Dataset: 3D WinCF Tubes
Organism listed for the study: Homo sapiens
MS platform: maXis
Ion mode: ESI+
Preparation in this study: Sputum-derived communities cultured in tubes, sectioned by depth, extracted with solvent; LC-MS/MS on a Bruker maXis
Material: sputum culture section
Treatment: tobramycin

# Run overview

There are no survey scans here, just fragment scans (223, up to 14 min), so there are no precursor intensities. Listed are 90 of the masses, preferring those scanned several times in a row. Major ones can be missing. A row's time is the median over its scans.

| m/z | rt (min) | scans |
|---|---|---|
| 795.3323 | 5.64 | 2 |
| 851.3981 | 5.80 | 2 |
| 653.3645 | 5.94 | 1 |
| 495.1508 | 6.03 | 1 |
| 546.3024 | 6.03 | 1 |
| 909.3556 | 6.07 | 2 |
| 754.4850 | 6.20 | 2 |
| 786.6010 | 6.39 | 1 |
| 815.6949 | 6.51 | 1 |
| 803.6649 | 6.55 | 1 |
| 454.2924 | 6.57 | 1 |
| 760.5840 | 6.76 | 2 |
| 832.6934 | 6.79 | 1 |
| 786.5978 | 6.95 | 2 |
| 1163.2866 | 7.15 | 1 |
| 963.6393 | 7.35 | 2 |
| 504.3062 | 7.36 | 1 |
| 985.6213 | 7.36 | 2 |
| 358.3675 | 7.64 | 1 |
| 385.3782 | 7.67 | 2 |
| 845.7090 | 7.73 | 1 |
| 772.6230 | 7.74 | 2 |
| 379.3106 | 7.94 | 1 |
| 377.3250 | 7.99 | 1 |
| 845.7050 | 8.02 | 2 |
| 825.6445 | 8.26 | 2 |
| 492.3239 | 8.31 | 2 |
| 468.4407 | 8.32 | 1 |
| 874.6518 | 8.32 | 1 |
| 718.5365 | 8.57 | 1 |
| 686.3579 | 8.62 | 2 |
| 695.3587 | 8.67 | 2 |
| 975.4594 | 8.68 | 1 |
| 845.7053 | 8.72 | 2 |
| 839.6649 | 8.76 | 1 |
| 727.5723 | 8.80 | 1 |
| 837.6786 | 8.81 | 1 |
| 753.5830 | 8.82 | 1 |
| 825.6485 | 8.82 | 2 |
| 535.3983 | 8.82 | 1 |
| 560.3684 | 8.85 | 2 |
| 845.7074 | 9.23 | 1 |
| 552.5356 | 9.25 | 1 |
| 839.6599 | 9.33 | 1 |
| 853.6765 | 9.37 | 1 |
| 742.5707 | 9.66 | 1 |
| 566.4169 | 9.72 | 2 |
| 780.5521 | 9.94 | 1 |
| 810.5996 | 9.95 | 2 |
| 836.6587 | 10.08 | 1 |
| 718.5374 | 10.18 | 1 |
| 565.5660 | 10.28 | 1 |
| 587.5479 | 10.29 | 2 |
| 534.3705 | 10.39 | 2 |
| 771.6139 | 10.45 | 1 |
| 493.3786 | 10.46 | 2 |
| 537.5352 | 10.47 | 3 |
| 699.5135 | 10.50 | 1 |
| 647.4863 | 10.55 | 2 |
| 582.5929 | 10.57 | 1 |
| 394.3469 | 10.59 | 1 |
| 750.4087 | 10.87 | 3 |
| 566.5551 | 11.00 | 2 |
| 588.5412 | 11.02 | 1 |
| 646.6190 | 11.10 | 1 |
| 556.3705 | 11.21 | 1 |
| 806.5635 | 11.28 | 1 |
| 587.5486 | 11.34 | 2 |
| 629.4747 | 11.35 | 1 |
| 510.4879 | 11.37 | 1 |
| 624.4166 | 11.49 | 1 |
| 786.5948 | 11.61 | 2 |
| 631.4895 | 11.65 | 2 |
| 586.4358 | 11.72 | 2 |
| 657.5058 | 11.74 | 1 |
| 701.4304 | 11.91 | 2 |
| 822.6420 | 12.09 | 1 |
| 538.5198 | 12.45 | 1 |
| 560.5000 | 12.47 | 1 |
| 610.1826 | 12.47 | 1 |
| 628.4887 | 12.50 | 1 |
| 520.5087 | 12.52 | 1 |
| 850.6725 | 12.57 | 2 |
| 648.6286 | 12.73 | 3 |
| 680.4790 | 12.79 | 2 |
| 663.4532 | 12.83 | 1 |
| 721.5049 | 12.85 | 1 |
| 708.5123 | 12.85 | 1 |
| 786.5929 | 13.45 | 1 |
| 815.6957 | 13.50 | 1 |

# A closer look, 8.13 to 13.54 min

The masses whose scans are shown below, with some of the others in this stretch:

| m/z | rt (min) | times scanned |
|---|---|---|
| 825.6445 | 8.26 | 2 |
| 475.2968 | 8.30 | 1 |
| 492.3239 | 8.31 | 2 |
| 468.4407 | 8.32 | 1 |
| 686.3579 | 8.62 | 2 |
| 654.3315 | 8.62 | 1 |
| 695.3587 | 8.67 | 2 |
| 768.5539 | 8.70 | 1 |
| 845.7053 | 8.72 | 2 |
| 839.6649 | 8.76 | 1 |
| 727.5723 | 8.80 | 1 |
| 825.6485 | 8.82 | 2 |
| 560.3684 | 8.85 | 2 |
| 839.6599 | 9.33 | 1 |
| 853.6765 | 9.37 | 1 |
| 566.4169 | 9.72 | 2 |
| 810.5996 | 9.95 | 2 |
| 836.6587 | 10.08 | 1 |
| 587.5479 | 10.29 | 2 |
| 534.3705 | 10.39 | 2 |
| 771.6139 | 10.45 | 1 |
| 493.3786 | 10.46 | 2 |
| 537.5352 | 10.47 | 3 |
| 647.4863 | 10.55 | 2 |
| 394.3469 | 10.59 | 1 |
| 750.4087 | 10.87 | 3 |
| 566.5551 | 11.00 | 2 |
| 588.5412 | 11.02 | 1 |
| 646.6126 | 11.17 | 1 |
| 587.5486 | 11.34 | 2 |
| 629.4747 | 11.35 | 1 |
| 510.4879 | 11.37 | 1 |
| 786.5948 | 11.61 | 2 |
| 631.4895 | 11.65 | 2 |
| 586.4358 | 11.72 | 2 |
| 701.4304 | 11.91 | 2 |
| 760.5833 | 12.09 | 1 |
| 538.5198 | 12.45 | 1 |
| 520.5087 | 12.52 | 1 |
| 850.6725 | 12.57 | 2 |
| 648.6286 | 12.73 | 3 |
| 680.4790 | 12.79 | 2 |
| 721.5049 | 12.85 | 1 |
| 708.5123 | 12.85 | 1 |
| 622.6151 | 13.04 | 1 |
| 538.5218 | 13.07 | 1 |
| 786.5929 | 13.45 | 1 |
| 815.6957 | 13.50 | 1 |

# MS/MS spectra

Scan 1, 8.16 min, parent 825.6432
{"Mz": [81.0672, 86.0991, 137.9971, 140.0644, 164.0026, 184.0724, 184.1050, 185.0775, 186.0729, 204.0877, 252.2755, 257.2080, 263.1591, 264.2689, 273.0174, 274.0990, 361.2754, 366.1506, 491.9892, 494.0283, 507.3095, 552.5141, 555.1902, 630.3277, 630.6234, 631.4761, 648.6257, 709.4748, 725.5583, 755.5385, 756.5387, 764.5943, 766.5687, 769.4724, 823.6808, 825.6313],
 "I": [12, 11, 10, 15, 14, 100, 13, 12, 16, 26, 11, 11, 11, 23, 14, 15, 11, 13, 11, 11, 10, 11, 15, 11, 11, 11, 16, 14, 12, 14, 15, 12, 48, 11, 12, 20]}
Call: Losses from the precursor: C3H9N to 766.5687. Best ion formula, uncertain: C47H90N2O7P+.

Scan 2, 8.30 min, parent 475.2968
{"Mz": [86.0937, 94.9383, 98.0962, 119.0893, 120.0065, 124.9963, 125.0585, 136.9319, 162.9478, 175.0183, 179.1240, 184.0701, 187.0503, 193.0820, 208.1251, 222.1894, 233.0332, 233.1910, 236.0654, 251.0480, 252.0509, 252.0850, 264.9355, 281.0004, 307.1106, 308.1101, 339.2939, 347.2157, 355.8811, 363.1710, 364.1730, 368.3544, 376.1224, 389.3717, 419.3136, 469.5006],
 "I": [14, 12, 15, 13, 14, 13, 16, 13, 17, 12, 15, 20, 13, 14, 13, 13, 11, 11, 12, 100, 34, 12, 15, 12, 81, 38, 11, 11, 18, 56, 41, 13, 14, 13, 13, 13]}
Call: C28H44O4P+; most likely C28H43O4P as [M+H]+. No structure assigned. Much of the strong signal is not assigned to this ion.

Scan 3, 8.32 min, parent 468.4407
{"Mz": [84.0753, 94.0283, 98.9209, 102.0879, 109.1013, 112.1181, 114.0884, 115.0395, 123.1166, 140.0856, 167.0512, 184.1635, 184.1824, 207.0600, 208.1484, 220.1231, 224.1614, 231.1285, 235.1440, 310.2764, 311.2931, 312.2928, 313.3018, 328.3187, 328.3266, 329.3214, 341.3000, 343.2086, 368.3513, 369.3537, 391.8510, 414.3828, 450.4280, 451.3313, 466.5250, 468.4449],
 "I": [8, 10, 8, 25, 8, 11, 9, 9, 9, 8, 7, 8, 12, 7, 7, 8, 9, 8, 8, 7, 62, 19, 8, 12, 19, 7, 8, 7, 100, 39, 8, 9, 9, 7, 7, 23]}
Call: Fragment formulas: 368.3513 C23H46NO2+, 311.2931 C20H39O2+. Best ion formula, uncertain: C29H58NO3+.

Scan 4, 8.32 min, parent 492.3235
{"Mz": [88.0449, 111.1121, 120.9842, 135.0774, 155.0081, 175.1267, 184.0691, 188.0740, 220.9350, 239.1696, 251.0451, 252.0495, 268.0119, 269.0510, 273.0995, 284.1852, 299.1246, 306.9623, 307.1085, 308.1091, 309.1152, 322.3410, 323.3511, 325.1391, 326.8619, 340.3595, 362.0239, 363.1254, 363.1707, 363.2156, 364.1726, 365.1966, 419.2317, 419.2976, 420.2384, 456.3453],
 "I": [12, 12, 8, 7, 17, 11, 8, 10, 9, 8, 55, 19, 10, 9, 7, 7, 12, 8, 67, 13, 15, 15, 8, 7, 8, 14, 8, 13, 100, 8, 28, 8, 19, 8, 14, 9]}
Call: Appears at about the same time as scan 2, and the two masses fit one molecule, C28H43O4P, as [M+H]+ there and [M+NH4]+ here. That would make the ion C28H47NO4P+.

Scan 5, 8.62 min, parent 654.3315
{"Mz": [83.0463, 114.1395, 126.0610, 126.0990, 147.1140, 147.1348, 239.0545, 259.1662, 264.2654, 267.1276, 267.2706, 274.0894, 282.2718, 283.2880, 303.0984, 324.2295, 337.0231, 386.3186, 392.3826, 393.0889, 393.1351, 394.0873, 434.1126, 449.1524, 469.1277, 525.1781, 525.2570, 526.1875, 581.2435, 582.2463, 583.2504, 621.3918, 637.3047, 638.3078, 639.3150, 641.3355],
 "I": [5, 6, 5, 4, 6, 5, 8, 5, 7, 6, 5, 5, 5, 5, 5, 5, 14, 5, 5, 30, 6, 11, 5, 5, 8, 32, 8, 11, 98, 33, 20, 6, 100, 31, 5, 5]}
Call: Losses from the precursor: NH3 to 637.3047. Best ion formula, uncertain: C33H54NO8P2+. The call may need more than this one scan.

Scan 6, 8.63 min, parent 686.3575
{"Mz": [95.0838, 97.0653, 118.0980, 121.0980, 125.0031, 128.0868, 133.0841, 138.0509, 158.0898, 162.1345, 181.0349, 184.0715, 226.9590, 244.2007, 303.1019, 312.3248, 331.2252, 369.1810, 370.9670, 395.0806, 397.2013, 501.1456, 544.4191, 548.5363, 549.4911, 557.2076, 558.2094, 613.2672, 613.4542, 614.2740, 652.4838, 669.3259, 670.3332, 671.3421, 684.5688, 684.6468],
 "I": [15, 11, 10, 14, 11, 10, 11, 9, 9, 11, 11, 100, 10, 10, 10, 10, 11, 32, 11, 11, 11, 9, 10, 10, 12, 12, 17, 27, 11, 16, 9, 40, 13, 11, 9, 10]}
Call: Losses from the precursor: NH3 to 669.3259. Best ion formula, uncertain: C34H58NO9P2+. A better scan would help confirm this.

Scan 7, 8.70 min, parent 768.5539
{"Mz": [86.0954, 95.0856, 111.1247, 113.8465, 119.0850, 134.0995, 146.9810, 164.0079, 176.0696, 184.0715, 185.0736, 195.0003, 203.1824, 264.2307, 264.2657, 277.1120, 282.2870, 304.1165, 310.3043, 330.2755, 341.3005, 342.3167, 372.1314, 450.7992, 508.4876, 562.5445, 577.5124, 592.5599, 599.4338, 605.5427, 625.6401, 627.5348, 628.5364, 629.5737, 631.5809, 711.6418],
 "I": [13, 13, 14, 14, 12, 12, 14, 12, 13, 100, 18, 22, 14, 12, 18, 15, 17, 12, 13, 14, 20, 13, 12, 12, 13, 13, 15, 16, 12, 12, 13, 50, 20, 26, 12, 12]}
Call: Losses from the precursor: C2H8NO4P to 627.5348. Best ion formula, uncertain: C43H79NO8P+.

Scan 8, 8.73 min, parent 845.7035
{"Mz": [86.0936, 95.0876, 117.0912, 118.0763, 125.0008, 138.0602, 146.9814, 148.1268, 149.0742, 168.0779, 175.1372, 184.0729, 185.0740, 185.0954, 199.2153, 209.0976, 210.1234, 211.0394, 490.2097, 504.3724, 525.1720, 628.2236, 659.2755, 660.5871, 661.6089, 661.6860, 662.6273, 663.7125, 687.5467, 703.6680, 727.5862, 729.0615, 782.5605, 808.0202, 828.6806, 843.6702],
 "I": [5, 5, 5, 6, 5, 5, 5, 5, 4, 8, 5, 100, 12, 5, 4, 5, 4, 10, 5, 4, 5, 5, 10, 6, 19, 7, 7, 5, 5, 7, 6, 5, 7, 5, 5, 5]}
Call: Tentatively the lipid PC O-40:2 (C48H94NO7P, [M+NH4]+). A better scan would help confirm this.

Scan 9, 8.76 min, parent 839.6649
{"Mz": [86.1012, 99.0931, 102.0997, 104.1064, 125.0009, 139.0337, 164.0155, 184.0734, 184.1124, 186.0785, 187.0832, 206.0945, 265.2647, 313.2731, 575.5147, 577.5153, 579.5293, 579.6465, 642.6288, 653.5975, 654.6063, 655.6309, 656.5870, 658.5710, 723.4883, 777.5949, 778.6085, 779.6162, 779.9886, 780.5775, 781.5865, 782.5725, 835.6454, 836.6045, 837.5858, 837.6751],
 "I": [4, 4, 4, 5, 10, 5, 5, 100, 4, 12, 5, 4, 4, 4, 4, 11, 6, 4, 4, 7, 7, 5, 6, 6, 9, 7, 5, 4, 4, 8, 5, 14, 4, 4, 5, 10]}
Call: Tentatively the lipid PC O-40:5 (C48H88NO7P, [M+NH4]+).

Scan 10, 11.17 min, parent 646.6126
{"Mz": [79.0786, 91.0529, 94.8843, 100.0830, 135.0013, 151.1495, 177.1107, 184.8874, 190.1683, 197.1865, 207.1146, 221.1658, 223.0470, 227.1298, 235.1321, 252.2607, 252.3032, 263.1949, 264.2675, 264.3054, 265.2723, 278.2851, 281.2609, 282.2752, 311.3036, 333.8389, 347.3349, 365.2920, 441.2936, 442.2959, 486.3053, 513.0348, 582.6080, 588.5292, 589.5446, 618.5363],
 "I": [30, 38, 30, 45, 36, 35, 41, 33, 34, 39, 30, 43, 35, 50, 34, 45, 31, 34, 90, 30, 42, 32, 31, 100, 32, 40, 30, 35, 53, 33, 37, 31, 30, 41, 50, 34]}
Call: Fragments are those of a ceramide. Mass fits Cer 42:3;O2, C42H79NO3, as [M+H]+.

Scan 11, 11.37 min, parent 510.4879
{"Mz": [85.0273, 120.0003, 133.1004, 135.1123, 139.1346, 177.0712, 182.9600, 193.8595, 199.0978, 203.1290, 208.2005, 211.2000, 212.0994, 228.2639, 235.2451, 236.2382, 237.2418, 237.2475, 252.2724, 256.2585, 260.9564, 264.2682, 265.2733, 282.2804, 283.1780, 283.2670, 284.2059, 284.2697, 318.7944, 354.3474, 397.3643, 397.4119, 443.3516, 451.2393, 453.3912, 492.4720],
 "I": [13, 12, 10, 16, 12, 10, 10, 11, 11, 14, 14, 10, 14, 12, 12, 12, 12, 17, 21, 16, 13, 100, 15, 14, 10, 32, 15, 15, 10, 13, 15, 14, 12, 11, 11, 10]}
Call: Fragment formulas: 397.3643 C25H49O3+, 282.2804 C18H36NO+, 264.2682 C18H34N+, 85.0273 C4H5O2+. Level 3: Cer 18:1;O2/14:0 | C32H63NO3 | [M+H]+.

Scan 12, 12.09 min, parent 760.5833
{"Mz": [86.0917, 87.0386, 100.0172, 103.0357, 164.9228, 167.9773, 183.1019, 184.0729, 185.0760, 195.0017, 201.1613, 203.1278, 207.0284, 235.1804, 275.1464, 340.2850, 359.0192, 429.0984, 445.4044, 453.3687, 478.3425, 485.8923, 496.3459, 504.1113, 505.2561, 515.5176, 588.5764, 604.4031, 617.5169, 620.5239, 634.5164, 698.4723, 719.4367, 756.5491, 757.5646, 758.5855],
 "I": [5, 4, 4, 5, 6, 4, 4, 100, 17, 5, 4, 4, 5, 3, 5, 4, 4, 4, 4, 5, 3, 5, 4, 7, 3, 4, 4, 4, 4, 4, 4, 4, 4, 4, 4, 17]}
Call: Fragments: 453.3687 C24H54O5P+, 207.0284 C10H7O5+. Level 3: PC 34:1 | C42H82NO8P | [M+H]+.

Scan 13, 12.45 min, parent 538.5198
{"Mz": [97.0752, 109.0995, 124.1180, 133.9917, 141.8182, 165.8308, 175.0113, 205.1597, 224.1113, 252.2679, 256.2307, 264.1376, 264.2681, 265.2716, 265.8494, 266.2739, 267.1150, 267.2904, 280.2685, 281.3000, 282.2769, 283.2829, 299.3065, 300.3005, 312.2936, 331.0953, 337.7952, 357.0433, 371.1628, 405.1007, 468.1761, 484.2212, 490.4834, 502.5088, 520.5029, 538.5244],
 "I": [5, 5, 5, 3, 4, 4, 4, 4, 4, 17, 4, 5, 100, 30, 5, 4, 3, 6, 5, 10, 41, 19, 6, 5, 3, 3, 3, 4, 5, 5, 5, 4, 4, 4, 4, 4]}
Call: Cer 18:1;O2/16:0, C34H67NO3, [M+H]+; ceramide by its class-specific fragments.

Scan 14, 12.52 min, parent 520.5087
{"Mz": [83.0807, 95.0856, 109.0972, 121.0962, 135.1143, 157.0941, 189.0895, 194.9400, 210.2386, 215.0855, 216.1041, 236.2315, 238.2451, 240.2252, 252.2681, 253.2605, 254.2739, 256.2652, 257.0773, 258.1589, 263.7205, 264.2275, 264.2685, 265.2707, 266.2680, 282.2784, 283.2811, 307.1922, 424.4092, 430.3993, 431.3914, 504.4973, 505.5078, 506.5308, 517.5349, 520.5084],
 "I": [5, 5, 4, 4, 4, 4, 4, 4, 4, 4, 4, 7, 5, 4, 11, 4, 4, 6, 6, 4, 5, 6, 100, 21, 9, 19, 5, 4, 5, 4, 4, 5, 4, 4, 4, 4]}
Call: Appears at about the same time as scan 13, and the two masses fit one molecule, C34H67NO3, as [M+H]+ there and [M+H-H2O]+ here. ceramide; Cer 18:1;O2/16:0; C34H67NO3; [M+H-H2O]+. Double-bond positions are not determined.

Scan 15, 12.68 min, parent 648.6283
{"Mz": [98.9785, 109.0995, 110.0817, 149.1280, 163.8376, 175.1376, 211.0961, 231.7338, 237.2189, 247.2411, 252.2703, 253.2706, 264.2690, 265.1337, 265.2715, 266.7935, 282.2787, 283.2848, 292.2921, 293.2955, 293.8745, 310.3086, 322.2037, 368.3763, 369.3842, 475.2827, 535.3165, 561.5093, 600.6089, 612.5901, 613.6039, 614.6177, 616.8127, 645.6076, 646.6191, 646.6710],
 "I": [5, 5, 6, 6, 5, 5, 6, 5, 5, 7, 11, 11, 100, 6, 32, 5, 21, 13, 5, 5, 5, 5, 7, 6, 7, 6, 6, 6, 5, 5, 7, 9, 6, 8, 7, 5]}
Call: Peaks explained: 282.2787 C18H36NO+, 264.2690 C18H34N+, 247.2411 C18H31+. Fragments are those of a ceramide. Mass fits Cer 18:1;O2/24:1, C42H81NO3, as [M+H]+.

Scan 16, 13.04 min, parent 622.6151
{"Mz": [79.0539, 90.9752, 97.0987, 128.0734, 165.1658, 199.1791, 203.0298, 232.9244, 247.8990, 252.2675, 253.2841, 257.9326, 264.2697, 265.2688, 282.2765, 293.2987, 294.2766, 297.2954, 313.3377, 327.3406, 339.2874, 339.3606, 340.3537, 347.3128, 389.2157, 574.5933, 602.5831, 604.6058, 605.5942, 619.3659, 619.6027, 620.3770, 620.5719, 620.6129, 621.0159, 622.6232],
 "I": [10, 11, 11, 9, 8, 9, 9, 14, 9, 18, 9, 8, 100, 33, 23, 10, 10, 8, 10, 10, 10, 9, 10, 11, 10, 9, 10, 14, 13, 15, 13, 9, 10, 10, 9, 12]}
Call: [M+H]+ of Cer 18:1;O2/22:0, C40H79NO3 (rule-based lipid annotation).

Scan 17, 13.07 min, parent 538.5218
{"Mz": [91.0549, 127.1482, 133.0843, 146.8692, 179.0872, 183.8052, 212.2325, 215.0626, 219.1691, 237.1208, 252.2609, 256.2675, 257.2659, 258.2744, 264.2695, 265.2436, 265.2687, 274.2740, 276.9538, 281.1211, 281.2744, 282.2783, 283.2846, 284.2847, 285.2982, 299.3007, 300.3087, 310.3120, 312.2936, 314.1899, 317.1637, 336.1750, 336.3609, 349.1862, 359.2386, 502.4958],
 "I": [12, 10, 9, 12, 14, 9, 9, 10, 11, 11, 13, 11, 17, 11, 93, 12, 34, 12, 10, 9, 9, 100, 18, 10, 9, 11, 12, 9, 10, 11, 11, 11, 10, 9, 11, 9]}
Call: ceramide; Cer 18:1;O2/16:0; C34H67NO3; [M+H]+.

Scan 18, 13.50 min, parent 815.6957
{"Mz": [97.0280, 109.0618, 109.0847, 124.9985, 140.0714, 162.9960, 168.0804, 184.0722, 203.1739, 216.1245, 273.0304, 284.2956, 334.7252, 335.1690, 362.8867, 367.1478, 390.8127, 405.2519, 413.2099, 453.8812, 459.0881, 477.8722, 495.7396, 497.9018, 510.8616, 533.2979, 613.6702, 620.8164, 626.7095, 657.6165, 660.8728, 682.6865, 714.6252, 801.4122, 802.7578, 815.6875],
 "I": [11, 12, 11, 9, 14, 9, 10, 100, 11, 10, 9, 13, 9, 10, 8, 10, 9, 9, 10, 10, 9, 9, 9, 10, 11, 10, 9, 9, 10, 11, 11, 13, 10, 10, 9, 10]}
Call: Fragments: 284.2956 C18H38NO+, 140.0714 C7H10NO2+. Level 3: SM 42:1;O2 | C47H95N2O6P | [M+H]+.

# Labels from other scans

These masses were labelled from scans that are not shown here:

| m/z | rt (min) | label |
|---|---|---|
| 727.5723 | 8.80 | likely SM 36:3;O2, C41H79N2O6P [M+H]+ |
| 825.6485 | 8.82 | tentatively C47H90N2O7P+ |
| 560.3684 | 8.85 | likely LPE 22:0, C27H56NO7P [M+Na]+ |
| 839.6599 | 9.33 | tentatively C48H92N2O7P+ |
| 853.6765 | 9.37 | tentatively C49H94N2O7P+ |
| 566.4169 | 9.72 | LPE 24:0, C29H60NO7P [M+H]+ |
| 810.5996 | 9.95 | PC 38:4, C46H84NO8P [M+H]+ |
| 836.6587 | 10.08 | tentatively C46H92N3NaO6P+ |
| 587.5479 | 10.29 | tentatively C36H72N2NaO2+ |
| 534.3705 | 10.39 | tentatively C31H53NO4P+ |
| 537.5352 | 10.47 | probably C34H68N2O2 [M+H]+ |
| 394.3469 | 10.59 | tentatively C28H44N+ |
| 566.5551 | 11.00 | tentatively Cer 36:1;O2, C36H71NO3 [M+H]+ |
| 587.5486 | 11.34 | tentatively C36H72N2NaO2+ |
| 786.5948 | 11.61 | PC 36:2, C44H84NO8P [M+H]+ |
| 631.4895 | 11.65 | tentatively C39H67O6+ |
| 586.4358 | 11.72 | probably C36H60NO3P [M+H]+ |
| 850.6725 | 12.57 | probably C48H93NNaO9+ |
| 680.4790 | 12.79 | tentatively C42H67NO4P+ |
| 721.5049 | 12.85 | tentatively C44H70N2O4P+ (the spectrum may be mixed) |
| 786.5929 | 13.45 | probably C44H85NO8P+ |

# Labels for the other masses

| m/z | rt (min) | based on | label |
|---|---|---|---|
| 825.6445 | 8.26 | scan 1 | tentatively C47H90N2O7P+ |
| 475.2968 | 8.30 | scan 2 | probably C28H43O4P [M+H]+ (the spectrum may be mixed) |
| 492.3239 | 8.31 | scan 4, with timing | probably [M+NH4]+ of the molecule that gives 475.2968 (C28H43O4P) |
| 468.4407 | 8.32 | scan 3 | tentatively C29H58NO3+ |
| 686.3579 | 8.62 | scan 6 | tentatively C34H58NO9P2+ |
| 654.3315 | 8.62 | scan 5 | tentatively C33H54NO8P2+ |
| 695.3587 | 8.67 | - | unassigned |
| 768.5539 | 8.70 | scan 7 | tentatively C43H79NO8P+ |
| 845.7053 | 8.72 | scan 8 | tentatively PC O-40:2, C48H94NO7P [M+NH4]+ |
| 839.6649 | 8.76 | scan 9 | tentatively PC O-40:5, C48H88NO7P [M+NH4]+ |
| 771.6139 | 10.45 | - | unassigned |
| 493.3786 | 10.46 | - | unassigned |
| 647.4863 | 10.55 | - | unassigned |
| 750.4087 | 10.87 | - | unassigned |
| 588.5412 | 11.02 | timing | probably [M+Na]+ of the molecule that gives 566.5551 (tentatively Cer 36:1;O2) |
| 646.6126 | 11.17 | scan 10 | Cer 42:3;O2, C42H79NO3 [M+H]+ |
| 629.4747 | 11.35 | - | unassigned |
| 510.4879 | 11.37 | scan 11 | Cer 18:1;O2/14:0, C32H63NO3 [M+H]+ |
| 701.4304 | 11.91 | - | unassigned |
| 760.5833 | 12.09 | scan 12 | PC 34:1, C42H82NO8P [M+H]+ |
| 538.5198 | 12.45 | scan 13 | Cer 18:1;O2/16:0, C34H67NO3 [M+H]+ |
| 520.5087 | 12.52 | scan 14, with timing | probably [M+H-H2O]+ of the molecule that gives 538.5198 (Cer 18:1;O2/16:0) |
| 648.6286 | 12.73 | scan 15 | Cer 18:1;O2/24:1, C42H81NO3 [M+H]+ |
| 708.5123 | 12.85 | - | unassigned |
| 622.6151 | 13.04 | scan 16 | Cer 18:1;O2/22:0, C40H79NO3 [M+H]+ |
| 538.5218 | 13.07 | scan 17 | Cer 18:1;O2/16:0, C34H67NO3 [M+H]+ |
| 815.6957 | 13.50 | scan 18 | SM 42:1;O2, C47H95N2O6P [M+H]+ |

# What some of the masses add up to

- At 8.30 min, 2 masses probably come from one molecule, C28H43O4P: 475.2968 [M+H]+ and 492.3239 [M+NH4]+.
- At 11.00 min, 2 masses probably come from one molecule, tentatively Cer 36:1;O2 (C36H71NO3): 566.5551 [M+H]+ and 588.5412 [M+Na]+.
- At 12.45 min, 2 masses probably come from one molecule, Cer 18:1;O2/16:0 (C34H67NO3): 538.5198 [M+H]+ and 520.5087 [M+H-H2O]+.